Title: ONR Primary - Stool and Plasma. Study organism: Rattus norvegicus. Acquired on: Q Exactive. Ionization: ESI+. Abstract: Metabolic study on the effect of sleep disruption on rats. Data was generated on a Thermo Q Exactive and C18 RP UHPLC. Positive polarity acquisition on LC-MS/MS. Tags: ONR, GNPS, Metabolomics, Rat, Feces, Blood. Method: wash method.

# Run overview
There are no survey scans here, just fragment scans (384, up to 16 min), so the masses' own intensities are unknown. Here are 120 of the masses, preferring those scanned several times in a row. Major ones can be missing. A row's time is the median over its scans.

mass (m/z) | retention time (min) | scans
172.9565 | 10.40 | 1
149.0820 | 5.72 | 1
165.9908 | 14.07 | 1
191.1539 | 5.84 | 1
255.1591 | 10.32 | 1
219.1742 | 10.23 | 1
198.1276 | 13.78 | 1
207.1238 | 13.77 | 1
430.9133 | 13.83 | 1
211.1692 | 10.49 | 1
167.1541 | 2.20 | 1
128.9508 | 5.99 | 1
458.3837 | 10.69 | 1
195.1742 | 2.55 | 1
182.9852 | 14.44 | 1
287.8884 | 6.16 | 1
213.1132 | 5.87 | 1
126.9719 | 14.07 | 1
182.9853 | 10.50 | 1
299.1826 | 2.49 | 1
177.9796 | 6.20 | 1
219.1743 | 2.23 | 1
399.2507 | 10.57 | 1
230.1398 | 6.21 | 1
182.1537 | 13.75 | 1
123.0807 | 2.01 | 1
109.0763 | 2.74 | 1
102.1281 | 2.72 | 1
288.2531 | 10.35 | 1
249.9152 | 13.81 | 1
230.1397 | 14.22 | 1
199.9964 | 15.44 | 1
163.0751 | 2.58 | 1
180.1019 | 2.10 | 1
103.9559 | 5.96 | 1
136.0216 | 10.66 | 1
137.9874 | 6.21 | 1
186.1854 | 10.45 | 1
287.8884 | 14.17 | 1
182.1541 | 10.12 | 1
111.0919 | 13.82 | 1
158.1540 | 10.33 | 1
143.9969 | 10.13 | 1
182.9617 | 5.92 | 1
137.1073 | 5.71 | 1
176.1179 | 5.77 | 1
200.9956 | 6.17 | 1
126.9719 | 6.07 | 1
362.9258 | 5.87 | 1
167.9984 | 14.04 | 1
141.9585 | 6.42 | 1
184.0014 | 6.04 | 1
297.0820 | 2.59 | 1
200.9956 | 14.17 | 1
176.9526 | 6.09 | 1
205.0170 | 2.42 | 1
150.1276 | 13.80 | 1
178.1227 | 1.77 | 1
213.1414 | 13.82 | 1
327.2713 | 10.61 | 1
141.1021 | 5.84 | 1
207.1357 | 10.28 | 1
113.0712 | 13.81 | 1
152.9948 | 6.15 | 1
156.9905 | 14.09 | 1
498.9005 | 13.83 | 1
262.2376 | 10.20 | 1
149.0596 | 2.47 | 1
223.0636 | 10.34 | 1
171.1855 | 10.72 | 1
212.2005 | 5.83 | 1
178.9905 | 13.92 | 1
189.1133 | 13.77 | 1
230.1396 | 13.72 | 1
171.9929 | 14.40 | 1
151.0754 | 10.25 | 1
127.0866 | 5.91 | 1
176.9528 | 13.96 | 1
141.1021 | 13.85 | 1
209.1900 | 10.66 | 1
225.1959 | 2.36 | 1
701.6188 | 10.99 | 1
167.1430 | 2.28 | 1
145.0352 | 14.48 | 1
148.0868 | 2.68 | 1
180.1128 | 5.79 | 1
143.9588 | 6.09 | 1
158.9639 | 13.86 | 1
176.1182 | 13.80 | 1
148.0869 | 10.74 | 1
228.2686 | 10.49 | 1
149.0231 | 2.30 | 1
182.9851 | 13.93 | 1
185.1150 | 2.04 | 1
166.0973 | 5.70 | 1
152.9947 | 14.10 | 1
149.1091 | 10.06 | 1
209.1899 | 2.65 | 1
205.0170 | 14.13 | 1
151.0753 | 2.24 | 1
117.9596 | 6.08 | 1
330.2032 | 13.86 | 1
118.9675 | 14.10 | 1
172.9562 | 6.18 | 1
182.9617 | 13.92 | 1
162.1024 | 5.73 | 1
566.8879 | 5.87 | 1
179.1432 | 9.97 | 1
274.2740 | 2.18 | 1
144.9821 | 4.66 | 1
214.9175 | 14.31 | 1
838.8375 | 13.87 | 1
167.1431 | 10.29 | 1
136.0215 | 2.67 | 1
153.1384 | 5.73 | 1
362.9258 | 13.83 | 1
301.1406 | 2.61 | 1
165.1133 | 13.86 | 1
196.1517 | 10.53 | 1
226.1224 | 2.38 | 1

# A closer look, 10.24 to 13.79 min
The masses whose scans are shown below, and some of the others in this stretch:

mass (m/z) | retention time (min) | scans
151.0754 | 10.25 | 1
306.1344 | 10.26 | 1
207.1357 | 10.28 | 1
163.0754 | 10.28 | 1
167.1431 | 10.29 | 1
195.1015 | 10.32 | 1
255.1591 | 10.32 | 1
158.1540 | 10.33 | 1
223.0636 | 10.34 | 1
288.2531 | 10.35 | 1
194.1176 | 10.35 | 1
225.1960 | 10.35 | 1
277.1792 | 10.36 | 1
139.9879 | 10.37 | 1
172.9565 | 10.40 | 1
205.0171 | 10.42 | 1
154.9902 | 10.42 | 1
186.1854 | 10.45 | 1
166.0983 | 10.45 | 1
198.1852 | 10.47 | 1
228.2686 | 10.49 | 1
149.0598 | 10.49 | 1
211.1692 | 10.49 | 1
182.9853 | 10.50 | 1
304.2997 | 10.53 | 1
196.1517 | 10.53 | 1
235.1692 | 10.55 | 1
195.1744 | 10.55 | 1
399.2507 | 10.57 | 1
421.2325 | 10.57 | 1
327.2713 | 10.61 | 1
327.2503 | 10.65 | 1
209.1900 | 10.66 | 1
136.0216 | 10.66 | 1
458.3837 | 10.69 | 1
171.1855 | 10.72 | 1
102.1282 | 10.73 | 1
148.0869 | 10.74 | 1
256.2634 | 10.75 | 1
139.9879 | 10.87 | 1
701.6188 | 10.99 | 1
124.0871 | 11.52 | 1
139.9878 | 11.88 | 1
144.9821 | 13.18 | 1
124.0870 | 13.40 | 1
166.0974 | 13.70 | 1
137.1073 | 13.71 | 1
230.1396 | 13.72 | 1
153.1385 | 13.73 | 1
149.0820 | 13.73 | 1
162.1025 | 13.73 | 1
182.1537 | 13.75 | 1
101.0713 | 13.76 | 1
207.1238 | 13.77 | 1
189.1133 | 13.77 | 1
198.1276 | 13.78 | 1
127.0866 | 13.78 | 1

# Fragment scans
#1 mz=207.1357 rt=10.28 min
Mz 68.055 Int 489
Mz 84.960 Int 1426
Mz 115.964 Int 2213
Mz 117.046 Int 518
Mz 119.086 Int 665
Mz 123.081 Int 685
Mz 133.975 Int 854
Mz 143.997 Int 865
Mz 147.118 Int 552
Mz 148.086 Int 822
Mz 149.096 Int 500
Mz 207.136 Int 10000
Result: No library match. No confident formula.

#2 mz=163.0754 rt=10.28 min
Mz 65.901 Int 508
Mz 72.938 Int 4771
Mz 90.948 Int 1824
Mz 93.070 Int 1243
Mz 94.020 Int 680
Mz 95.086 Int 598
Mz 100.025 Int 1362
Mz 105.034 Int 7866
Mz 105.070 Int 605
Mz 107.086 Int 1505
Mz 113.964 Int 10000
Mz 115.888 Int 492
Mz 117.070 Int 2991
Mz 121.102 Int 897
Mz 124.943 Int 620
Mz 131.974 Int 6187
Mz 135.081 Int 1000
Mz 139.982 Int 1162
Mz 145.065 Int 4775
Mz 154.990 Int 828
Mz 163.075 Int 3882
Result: Tentative composition C10H11O2+.

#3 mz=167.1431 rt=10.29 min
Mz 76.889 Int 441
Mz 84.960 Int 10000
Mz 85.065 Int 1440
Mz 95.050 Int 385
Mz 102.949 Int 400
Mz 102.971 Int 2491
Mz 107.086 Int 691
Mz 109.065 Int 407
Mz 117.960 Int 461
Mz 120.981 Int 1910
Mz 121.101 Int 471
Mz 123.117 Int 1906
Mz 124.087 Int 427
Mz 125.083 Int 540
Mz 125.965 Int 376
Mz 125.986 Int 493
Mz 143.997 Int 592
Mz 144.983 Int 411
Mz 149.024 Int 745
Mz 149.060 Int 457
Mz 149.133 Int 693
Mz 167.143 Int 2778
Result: Tentative composition C11H19O+. A better scan would help confirm this. Much of the strong signal is not assigned to this ion.

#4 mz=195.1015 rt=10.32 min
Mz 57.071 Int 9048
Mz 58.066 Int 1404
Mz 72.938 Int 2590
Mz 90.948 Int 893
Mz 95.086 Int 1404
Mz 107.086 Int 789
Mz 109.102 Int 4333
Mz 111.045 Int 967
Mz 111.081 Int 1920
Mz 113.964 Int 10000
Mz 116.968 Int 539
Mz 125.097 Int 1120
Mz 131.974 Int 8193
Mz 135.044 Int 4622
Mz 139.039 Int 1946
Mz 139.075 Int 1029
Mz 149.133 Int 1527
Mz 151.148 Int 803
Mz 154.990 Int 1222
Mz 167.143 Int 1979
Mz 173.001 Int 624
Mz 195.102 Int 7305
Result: Ion C11H15O3+, likely [M+H]+ of C11H14O3; structure open.

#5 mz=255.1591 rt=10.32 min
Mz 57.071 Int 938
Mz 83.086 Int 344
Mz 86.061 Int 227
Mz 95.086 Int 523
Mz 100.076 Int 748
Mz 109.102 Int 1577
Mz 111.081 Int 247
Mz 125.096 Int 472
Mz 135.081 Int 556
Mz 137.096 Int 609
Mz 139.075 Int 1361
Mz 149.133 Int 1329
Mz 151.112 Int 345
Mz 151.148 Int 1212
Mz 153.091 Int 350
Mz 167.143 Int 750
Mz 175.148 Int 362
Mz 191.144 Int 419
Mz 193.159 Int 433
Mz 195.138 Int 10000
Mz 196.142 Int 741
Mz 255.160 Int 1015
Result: The ion is C14H23O4+.
Fragment ions:
- 57.071 = C4H9+
- 95.086 = C7H11+
- 109.102 = C8H13+
- 125.096 = C8H13O+
- 135.081 = C9H11O+
- 137.096 = C9H13O+
- 139.075 = C8H11O2+
- 149.133 = C11H17+
- 151.148 = C11H19+
- 167.143 = C11H19O+ loss of C3H4O3
- 191.144 = C13H19O+ loss of CH2O2 + H2O
- 193.159 = C13H21O+ loss of CH2O3
- 195.138 = C12H19O2+ loss of C2H4O2
- 255.160 = precursor

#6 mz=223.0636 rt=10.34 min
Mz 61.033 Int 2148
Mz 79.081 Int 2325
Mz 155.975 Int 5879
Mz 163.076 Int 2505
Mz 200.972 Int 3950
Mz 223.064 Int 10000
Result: Likely inorganic or metal-containing ion. A better scan would help confirm this.

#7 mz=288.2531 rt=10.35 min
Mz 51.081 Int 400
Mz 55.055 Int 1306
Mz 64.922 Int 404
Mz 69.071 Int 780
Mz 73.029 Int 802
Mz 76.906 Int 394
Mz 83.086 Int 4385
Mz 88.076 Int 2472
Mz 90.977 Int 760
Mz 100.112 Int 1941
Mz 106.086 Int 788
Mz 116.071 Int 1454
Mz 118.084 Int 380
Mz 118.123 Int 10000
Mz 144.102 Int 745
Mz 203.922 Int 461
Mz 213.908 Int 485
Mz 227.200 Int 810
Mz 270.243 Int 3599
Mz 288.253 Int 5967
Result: Ion C16H34NO3+, likely [M+H]+ of C16H33NO3; structure open.
Fragment ions:
- 55.055 = C4H7+
- 69.071 = C5H9+
- 73.029 = C3H5O2+
- 83.086 = C6H11+
- 88.076 = C4H10NO+
- 100.112 = C6H14N+
- 106.086 = C4H12NO2+
- 116.071 = C5H10NO2+
- 118.123 = C6H16NO+
- 144.102 = C7H14NO2+
- 270.243 = C16H32NO2+ loss of H2O
- 288.253 = precursor

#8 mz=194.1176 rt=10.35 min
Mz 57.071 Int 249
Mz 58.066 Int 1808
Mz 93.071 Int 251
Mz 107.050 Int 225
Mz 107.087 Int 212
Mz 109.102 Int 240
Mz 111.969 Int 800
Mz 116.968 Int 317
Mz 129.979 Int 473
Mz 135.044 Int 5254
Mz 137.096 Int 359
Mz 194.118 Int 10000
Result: Tentatively (4-carboxyphenyl)methyl-trimethylazanium, C[N+](C)(C)Cc1ccc(C(=O)O)cc1 or a related isomer (C11H16NO2, [M]+).
Structure candidates for C11H16NO2 [M]+, most likely first:
- (4-carboxyphenyl)methyl-trimethylazanium, C[N+](C)(C)Cc1ccc(C(=O)O)cc1 35%
- (3-carboxyphenyl)methyl-trimethylazanium, C[N+](C)(C)Cc1cccc(C(=O)O)c1 6%
- something else 59%
Fragment ions:
- 57.071 = C4H9+
- 58.066 = C3H8N+
- 93.071 = C7H9+
- 107.050 = C7H7O+ loss of C4H9NO
- 107.087 = C8H11+ loss of C3H5NO2
- 109.102 = C8H13+ loss of C3H3NO2
- 135.044 = C8H7O2+ loss of C3H9N
- 137.096 = C9H13O+ loss of C2H3NO
- 194.118 = precursor

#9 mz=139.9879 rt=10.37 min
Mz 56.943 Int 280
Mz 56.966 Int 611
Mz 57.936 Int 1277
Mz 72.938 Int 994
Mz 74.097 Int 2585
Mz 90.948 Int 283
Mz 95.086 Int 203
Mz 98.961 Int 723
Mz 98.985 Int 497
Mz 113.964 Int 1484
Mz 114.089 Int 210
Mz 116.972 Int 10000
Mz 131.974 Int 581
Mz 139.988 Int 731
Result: Likely inorganic or metal-containing ion.

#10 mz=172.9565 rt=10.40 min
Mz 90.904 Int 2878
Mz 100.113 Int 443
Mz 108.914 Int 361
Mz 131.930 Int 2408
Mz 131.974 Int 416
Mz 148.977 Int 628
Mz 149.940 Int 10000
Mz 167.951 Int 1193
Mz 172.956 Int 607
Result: Likely inorganic or metal-containing ion.

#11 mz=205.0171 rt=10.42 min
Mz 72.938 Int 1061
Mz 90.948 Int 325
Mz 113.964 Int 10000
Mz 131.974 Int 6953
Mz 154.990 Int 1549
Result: Likely inorganic or metal-containing ion.

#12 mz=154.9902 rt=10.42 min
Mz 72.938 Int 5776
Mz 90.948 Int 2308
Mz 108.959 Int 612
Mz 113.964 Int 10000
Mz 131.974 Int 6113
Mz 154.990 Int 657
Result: Likely inorganic or metal-containing ion.

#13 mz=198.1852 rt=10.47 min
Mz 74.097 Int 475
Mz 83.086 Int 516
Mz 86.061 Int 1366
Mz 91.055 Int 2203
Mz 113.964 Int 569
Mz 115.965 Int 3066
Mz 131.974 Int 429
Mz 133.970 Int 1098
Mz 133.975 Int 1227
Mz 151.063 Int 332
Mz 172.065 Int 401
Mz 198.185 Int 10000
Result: Ion C12H24NO+, likely [M+H]+ of C12H23NO; structure open.

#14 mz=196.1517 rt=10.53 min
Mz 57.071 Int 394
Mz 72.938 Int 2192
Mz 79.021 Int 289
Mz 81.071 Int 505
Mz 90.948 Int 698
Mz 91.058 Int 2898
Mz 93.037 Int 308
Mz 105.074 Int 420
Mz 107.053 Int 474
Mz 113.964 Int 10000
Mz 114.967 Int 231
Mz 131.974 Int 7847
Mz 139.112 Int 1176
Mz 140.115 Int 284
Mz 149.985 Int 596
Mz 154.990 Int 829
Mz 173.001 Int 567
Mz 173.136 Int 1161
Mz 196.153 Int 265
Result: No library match. No confident formula.

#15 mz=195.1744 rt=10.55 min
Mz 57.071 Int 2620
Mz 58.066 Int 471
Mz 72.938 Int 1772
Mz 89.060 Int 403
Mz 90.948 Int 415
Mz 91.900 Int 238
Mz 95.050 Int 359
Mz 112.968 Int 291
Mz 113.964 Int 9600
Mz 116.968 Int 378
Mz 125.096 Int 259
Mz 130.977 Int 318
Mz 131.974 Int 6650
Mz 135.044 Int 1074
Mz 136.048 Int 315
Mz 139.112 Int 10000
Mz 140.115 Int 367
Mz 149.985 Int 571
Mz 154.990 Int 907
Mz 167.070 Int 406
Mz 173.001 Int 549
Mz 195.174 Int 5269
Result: The ion is C13H23O+. A better scan would help confirm this.

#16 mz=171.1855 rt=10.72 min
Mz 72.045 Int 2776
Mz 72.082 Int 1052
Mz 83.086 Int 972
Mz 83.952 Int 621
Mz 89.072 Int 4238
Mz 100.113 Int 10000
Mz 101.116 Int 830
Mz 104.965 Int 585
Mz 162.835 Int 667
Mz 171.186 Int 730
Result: Ion C10H23N2+, likely [M+H]+ of C10H22N2; structure open.
Fragment ions:
- 72.082 = C4H10N+ loss of C6H13N
- 83.086 = C6H11+ loss of C4H12N2
- 100.113 = C6H14N+ loss of C4H9N
- 171.186 = precursor

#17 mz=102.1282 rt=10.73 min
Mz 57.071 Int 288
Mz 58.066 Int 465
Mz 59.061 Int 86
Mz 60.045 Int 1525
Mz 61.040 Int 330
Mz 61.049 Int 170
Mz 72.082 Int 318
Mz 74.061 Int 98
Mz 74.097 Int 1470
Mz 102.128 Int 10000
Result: Ion C6H16N+, likely [M+H]+ of C6H15N; structure open. Likely class: Organonitrogen compounds.
Structure candidates for C6H15N [M+H]+, most likely first:
- Triethylamine, CCN(CC)CC 52%
- something else 48%
Fragment ions:
- 57.071 = C4H9+ loss of C2H7N
- 58.066 = C3H8N+ loss of C3H8
- 72.082 = C4H10N+ loss of C2H6
- 74.097 = C4H12N+ loss of C2H4
- 102.128 = precursor

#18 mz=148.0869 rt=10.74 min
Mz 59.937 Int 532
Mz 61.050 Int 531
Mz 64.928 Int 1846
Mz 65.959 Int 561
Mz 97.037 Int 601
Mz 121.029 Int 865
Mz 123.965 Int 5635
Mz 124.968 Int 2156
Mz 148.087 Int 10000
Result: Tentative composition C8H10N3+. A better scan would help confirm this.

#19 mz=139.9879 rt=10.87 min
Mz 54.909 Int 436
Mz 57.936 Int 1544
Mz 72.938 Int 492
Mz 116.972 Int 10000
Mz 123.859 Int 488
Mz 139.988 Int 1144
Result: Likely inorganic or metal-containing ion.

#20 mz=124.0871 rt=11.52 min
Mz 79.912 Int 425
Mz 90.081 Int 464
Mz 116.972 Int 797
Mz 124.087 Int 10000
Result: Tentative composition C6H10N3+.

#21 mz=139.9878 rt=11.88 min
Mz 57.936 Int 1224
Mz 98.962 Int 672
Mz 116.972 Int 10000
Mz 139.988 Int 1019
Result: Likely inorganic or metal-containing ion.

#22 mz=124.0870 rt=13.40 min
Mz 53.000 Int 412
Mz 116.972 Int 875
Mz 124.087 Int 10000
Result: The ion is C6H10N3+. A better scan would help confirm this.

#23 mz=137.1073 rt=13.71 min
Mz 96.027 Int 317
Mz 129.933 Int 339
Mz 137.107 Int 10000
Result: The ion is C8H13N2+. A better scan would help confirm this.

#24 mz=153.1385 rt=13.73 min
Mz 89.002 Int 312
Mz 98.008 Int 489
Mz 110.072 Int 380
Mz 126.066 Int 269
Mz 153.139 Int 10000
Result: Tentative composition C9H17N2+. A better scan would help confirm this.

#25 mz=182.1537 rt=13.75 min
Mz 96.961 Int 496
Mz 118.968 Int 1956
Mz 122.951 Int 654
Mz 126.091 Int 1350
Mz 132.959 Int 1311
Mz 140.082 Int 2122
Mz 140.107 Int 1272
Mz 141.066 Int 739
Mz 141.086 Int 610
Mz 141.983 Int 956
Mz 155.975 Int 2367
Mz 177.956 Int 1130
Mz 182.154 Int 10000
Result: Tentative composition C11H20NO+. A better scan would help confirm this.

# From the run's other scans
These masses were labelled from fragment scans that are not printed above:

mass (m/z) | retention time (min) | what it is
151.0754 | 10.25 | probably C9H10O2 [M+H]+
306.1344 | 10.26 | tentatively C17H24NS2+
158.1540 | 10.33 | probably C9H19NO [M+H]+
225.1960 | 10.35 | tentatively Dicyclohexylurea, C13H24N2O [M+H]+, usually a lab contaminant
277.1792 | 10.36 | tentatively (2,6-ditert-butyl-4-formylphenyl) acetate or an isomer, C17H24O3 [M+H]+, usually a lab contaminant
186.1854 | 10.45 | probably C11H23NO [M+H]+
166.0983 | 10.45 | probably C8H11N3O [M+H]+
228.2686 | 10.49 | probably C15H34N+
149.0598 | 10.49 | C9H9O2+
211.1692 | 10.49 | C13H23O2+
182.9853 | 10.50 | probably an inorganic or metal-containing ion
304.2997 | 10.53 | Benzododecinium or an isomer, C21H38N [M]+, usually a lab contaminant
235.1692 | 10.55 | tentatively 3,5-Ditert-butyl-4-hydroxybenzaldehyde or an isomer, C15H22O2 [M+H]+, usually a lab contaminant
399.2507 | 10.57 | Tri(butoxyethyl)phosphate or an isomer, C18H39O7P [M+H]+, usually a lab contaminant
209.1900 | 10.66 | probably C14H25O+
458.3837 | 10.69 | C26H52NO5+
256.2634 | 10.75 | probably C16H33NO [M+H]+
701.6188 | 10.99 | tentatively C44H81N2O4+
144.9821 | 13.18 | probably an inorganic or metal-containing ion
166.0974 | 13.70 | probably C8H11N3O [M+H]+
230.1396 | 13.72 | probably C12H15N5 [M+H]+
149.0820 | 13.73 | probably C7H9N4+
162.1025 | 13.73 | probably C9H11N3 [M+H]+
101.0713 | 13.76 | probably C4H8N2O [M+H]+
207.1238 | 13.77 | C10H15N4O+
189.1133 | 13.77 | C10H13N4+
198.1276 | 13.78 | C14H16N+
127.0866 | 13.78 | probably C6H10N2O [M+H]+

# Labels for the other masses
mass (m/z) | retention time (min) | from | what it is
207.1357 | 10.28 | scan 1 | unassigned
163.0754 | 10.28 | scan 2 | tentatively C10H11O2+
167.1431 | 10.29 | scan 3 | tentatively C11H19O+ (the spectrum may be mixed)
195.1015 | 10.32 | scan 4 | probably C11H14O3 [M+H]+
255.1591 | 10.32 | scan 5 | C14H23O4+
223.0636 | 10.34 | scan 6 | probably an inorganic or metal-containing ion
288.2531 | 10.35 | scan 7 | probably C16H33NO3 [M+H]+
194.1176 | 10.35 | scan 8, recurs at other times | tentatively (4-carboxyphenyl)methyl-trimethylazanium or an isomer, C11H16NO2 [M]+, usually a lab contaminant (perhaps background, or a peak's tail)
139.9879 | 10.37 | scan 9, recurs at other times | probably an inorganic or metal-containing ion (perhaps background, or a peak's tail)
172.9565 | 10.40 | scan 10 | probably an inorganic or metal-containing ion
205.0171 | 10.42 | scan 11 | probably an inorganic or metal-containing ion
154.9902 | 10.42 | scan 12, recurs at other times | probably an inorganic or metal-containing ion (perhaps background, or a peak's tail)
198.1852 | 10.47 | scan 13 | probably C12H23NO [M+H]+
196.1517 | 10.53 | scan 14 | unassigned
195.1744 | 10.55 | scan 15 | probably C13H23O+
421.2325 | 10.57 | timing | probably [M+Na]+ of the molecule that gives 399.2507 (Tri(butoxyethyl)phosphate or an isomer), usually a lab contaminant
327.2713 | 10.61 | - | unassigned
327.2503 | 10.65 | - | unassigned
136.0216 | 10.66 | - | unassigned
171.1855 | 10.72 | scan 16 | probably C10H22N2 [M+H]+
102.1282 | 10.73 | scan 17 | probably C6H15N [M+H]+
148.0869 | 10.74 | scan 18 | tentatively C8H10N3+
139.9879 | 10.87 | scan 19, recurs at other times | probably an inorganic or metal-containing ion (perhaps background, or a peak's tail)
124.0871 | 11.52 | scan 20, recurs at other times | tentatively C6H10N3+ (perhaps background, or a peak's tail)
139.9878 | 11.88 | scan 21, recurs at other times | probably an inorganic or metal-containing ion (perhaps background, or a peak's tail)
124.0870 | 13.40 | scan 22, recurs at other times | probably C6H10N3+ (perhaps background, or a peak's tail)
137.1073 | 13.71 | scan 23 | probably C8H13N2+
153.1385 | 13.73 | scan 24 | tentatively C9H17N2+
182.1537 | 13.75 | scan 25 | tentatively C11H20NO+

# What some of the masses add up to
- At 10.57 min, 2 masses probably come from one molecule, Tri(butoxyethyl)phosphate or an isomer (C18H39O7P), usually a lab contaminant: 399.2507 [M+H]+ and 421.2325 [M+Na]+.